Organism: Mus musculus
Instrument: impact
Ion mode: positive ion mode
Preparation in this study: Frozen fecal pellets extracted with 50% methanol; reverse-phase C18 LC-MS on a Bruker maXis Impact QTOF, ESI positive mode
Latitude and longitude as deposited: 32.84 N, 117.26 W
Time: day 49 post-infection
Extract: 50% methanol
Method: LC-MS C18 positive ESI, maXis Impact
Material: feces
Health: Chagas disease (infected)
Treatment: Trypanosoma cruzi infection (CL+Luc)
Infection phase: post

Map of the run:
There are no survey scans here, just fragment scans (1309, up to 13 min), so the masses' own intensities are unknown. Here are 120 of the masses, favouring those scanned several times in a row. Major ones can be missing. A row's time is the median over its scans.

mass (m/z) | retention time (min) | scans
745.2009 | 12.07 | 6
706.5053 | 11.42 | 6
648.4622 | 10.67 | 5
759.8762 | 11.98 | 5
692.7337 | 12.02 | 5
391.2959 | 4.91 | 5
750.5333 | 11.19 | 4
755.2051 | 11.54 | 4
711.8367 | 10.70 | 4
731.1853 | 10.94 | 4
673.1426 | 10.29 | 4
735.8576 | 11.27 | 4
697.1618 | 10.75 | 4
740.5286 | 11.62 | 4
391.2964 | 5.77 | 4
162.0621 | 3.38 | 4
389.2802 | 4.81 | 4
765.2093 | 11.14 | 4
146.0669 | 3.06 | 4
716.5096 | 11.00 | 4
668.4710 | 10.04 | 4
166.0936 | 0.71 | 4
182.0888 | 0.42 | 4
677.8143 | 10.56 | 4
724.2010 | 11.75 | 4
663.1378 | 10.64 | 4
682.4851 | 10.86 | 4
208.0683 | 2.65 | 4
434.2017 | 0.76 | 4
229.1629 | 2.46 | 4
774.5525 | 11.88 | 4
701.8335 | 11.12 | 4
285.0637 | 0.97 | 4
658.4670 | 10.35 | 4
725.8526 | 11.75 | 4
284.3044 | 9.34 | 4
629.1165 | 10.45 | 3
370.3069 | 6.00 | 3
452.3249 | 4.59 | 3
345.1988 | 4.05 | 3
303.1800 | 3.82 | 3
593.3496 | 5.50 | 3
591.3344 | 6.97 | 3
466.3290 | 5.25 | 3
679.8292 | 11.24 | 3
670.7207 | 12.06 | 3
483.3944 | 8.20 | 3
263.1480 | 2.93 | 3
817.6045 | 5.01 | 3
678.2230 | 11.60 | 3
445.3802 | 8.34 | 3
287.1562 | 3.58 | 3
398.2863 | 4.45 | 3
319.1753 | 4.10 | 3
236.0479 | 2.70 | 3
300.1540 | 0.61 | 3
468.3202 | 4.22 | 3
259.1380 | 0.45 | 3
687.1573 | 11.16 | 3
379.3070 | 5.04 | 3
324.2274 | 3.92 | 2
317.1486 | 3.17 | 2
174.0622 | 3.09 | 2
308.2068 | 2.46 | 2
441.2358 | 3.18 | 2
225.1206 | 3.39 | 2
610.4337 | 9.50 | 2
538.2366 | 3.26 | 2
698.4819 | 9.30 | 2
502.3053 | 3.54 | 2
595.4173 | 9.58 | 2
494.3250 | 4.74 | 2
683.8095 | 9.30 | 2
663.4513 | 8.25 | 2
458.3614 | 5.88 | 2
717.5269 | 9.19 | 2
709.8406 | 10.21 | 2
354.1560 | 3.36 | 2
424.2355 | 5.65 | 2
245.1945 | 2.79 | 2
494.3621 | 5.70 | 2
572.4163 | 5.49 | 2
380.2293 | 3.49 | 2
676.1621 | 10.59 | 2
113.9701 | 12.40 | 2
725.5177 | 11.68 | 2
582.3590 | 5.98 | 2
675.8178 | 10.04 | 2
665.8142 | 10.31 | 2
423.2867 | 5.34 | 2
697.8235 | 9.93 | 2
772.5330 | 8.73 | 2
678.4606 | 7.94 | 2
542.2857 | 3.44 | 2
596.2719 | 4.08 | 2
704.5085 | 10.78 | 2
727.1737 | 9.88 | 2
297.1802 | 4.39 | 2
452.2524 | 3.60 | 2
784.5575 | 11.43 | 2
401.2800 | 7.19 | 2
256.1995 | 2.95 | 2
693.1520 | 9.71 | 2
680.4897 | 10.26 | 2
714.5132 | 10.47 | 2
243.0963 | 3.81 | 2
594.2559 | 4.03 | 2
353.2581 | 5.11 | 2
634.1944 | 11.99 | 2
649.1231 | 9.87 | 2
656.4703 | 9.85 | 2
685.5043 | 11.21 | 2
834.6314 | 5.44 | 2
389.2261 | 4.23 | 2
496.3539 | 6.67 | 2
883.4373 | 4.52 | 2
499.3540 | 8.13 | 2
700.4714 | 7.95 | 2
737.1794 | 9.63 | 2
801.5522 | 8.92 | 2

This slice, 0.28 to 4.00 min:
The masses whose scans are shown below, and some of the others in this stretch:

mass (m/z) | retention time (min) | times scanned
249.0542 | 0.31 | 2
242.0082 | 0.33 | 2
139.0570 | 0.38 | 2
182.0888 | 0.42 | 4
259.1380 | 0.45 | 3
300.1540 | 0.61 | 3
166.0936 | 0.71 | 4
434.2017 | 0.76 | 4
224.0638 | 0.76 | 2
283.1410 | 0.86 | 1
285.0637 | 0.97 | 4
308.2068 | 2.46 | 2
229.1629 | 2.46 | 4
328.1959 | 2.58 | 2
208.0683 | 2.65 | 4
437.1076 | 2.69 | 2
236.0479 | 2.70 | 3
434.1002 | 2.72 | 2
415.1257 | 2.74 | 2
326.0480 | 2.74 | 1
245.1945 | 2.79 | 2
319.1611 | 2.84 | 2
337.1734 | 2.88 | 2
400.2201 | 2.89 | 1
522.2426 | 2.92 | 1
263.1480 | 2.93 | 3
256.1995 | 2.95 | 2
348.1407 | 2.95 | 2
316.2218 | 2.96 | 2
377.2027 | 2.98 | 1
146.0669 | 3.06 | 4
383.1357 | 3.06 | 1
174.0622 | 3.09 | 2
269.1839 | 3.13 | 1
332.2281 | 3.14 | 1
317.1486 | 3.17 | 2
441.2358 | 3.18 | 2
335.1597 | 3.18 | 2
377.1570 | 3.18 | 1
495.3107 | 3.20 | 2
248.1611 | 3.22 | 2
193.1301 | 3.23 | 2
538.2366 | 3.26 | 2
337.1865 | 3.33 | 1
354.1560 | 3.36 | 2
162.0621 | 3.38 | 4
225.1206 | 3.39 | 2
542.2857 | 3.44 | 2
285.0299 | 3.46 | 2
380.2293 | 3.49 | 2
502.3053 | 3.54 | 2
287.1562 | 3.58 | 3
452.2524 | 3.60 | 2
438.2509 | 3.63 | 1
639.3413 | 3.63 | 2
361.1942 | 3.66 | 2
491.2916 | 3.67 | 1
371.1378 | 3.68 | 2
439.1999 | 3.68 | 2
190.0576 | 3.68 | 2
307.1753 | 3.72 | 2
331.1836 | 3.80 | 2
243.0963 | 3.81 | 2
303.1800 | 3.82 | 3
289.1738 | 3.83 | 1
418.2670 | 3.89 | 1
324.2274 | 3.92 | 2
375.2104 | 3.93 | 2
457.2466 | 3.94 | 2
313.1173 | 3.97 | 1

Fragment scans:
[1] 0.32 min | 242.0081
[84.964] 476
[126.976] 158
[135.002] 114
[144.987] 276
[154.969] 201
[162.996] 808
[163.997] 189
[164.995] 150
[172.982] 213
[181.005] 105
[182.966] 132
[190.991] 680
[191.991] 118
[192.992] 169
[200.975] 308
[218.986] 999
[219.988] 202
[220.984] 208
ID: Likely inorganic or metal-containing ion.

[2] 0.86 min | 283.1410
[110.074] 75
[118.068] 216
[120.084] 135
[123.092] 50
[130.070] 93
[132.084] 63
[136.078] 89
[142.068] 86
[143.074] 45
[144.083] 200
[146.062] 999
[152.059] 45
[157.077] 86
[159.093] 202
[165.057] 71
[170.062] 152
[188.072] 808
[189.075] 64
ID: Small ions: 136.078 C8H10NO+. Formula candidates: C12H19N4O4+ 0.12. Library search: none.

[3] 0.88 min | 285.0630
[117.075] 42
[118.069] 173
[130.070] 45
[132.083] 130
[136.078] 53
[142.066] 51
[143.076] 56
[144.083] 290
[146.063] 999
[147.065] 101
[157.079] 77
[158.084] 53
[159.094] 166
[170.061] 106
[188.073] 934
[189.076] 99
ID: Tentatively 3-(1H-indol-3-yl)-2-(phosphonoamino)propanoic acid, O=C(O)C(Cc1c[nH]c2ccccc12)NP(=O)(O)O (C11H13N2O5P, [M+H]+).
Candidates for C11H13N2O5P [M+H]+, with the chance of each:
- 3-(1H-indol-3-yl)-2-(phosphonoamino)propanoic acid, O=C(O)C(Cc1c[nH]c2ccccc12)NP(=O)(O)O: 63%
- something else: 37%
Peaks:
- 132.083 C9H10N+ (loss of C2H4NO5P)
- 142.066 C10H8N+ (loss of CH6NO5P)
- 144.083 C10H10N+ (loss of CH4NO5P)
- 159.094 C10H11N2+ (loss of CH3O5P)
- 188.073 C11H10NO2+ (loss of H4NO3P)

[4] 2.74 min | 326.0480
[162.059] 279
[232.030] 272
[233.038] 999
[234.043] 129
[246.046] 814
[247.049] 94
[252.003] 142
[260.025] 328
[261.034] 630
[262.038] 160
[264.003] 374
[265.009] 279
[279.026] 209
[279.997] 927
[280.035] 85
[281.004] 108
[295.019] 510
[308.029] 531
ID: Likely metal adduct ion.

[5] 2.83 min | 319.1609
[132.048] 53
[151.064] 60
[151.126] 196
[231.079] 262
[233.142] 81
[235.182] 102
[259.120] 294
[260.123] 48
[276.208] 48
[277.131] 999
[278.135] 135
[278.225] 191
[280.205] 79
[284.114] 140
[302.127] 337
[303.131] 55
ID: Likely metal adduct ion.

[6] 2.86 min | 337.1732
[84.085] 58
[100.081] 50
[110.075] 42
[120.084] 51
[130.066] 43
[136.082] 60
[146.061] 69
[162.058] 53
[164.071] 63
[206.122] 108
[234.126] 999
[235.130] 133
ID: Tentative composition C15H26N2NaO5+. This ion alone may not settle the call.
Peaks:
- 130.066 C9H8N+
- 146.061 C9H8NO+
- 164.071 C9H10NO2+

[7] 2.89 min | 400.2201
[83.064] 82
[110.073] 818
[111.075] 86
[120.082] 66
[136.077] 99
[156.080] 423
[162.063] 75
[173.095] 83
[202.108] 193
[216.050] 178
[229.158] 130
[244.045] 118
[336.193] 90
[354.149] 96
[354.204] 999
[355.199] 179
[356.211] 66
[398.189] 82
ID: Losses from the precursor: CH3NO to 355.199. Small ions: 120.082 C8H10N+. No formula scored well. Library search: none.

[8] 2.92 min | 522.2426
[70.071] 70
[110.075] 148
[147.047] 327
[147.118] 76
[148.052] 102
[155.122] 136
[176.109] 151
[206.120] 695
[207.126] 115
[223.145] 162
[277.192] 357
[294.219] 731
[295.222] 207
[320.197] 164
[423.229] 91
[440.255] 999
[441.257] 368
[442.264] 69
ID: Small ions: 147.118 C11H15+. No formula scored well. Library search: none.

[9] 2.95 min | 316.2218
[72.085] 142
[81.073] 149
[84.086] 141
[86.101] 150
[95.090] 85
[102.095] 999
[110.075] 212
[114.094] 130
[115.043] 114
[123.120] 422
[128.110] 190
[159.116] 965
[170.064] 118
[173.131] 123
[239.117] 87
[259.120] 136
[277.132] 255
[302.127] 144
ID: Tentative composition C15H30N3O4+. This scan alone may not settle the call. Much of the strong signal is not assigned to this ion.

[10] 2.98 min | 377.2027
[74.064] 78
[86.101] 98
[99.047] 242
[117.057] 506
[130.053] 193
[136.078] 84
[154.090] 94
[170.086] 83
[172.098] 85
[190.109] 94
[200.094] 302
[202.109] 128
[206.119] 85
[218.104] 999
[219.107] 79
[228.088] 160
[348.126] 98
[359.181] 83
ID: No formula scored well. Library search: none.

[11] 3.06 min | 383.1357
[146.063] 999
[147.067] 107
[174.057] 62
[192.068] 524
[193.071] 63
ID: Tentative composition C14H27N2O6S2+. Likely class: Carboxylic acids and derivatives.
Peaks:
- 146.063 C6H12NOS+
- 174.057 C10H8NO2+
- 192.068 C10H10NO3+

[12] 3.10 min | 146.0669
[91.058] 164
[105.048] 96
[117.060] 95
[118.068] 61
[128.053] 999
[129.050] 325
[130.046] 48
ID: Likely formula C6H11NOS ([M+H]+, ion C6H12NOS+).
Peaks:
- 91.058 C4H11S+ (loss of C2HNO)
- 118.068 C5H12NS+ (loss of CO)
- 128.053 C6H10NS+ (loss of H2O)

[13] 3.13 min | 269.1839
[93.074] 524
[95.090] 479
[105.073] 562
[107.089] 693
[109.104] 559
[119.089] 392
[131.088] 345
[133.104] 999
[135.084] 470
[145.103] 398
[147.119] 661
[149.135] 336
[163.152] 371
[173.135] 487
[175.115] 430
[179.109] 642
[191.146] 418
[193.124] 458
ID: No formula scored well. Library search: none.

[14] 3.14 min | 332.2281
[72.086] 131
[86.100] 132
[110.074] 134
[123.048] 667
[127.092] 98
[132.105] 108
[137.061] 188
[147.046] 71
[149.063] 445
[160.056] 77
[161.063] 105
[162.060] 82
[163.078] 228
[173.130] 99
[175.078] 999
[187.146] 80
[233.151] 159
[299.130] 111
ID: Formula candidates: C17H34NO3S+ 0.17. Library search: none.

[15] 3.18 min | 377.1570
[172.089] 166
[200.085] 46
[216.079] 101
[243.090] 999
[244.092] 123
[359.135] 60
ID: Formula candidates: C15H25N2O9+ 0.16. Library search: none.

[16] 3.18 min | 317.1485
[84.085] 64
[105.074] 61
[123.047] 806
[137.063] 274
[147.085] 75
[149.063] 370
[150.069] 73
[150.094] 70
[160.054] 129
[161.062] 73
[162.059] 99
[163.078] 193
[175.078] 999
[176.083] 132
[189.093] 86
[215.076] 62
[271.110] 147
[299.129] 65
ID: Tentative composition C15H22N2NaO4+. This ion alone may not settle the call. Much of the strong signal is not assigned to this ion.

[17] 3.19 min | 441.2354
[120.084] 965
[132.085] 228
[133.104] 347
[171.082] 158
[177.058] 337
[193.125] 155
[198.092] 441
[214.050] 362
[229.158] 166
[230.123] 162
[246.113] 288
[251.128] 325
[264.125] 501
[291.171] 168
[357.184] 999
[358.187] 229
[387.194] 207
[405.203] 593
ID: No formula scored well. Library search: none.

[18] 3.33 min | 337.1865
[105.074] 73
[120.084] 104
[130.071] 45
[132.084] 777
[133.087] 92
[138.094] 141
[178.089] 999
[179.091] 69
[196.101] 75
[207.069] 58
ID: Tentative composition C16H25N4O4+. This scan alone may not settle the call. Much of the strong signal is not assigned to this ion.

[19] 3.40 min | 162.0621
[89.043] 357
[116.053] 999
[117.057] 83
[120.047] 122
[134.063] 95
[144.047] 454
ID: Likely formula C6H11NO2S ([M+H]+, ion C6H12NO2S+).
Peaks:
- 89.043 C4H9S+ (loss of C2H3NO2)
- 116.053 C5H10NS+ (loss of CH2O2)
- 120.047 C4H10NOS+ (loss of C2H2O)
- 134.063 C5H12NOS+ (loss of CO)

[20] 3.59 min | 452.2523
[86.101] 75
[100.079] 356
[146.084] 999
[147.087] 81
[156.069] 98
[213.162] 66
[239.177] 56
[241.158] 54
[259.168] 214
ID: Tentative composition C20H38NO10+. This spectrum alone may not be enough to confirm it. Much of the strong signal is not assigned to this ion.

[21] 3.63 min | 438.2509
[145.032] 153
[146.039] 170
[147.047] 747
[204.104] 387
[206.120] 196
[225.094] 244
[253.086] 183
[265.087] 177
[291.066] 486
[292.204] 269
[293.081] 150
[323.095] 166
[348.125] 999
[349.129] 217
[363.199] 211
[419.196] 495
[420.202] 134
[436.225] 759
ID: No formula scored well. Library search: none.

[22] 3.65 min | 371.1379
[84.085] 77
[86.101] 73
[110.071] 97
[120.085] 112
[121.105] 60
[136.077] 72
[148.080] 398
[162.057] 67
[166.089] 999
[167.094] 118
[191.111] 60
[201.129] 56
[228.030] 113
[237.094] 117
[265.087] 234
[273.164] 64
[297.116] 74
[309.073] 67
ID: Tentative composition C18H24KN2O4+. This ion alone may not settle the call.
Peaks:
- 136.077 C8H10NO+
- 162.057 C9H8NO2+
- 201.129 C14H17O+ (loss of C4H7KN2O3)
- 237.094 C16H13O2+
- 273.164 C16H21N2O2+ (loss of C2H3KO2)

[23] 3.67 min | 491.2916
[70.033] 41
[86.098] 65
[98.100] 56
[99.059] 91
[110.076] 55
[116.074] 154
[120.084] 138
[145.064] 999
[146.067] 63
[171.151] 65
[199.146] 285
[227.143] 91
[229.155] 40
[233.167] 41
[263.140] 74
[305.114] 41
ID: Small ions: 171.151 C9H19N2O+, 86.098 C5H12N+. No formula scored well. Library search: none.

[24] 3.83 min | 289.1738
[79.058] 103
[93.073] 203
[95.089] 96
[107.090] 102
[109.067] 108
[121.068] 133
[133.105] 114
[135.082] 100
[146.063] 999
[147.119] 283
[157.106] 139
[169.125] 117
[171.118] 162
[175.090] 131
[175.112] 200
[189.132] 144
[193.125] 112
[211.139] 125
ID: Small ions: 171.118 C13H15+. No formula scored well. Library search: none.

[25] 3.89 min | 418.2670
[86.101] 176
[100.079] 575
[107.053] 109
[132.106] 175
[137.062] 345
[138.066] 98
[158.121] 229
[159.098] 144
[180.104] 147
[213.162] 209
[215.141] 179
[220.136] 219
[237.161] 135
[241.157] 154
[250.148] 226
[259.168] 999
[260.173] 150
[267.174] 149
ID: Tentative composition C18H36N5O6+. This spectrum alone may not be enough to confirm it.
Peaks:
- 137.062 C8H9O2+
- 180.104 C10H14NO2+
- 213.162 C11H21N2O2+
- 215.141 C10H19N2O3+
- 220.136 C13H18NO2+
- 237.161 C13H21N2O2+ (loss of C5H15N3O4)
- 241.157 C12H21N2O3+ (loss of C6H15N3O3)
- 259.168 C12H23N2O4+ (loss of C6H13N3O2)
- 267.174 C14H23N2O3+ (loss of C4H13N3O3)

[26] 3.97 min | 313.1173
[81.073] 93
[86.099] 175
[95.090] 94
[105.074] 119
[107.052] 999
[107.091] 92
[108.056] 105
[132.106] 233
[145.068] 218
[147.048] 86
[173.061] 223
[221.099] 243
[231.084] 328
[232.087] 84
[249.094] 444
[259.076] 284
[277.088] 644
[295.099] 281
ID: No formula scored well. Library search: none.

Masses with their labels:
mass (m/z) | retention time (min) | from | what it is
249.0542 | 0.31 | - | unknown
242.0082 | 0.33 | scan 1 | probably an inorganic or metal-containing ion
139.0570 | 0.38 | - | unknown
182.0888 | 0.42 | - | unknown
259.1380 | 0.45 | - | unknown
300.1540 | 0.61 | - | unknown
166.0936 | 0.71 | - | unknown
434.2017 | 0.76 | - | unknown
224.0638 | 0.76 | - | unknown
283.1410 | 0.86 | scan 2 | unknown
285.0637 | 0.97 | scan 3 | tentatively 3-(1H-indol-3-yl)-2-(phosphonoamino)propanoic acid, C11H13N2O5P [M+H]+
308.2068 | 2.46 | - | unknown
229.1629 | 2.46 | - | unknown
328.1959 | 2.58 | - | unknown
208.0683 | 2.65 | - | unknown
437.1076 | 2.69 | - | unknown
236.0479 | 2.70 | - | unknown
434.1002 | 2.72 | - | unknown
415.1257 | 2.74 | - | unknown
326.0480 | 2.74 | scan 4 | probably a metal adduct ion
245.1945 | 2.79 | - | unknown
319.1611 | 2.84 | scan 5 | probably a metal adduct ion
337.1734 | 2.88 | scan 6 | tentatively C15H26N2NaO5+
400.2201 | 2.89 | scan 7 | unknown
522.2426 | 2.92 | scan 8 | unknown
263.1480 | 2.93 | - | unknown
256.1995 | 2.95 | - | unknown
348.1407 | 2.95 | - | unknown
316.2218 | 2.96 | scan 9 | tentatively C15H30N3O4+ (the spectrum may be mixed)
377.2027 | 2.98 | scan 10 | unknown
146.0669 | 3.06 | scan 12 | probably C6H11NOS [M+H]+
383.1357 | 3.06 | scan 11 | tentatively C14H27N2O6S2+
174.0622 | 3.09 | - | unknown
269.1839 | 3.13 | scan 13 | unknown
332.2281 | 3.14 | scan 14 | unknown
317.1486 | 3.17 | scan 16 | tentatively C15H22N2NaO4+ (the spectrum may be mixed)
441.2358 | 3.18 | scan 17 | unknown
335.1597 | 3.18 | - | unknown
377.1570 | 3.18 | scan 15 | unknown
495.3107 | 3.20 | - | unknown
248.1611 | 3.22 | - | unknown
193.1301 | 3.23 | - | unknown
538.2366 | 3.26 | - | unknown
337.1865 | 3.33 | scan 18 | tentatively C16H25N4O4+ (the spectrum may be mixed)
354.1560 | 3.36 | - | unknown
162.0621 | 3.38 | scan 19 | probably C6H11NO2S [M+H]+
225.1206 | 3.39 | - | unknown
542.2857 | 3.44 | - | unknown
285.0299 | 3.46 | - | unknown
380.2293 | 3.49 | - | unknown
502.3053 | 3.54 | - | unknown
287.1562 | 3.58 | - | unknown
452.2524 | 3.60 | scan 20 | tentatively C20H38NO10+ (the spectrum may be mixed)
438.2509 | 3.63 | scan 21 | unknown
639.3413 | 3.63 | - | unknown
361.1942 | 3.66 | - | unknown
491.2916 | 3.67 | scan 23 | unknown
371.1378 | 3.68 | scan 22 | tentatively C18H24KN2O4+
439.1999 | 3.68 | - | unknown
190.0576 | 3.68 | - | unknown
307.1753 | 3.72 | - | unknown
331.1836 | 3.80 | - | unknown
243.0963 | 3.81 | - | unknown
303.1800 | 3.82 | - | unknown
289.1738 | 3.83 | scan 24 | unknown
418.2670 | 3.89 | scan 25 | tentatively C18H36N5O6+
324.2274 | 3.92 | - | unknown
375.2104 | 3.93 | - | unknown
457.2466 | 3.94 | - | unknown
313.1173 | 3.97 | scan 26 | unknown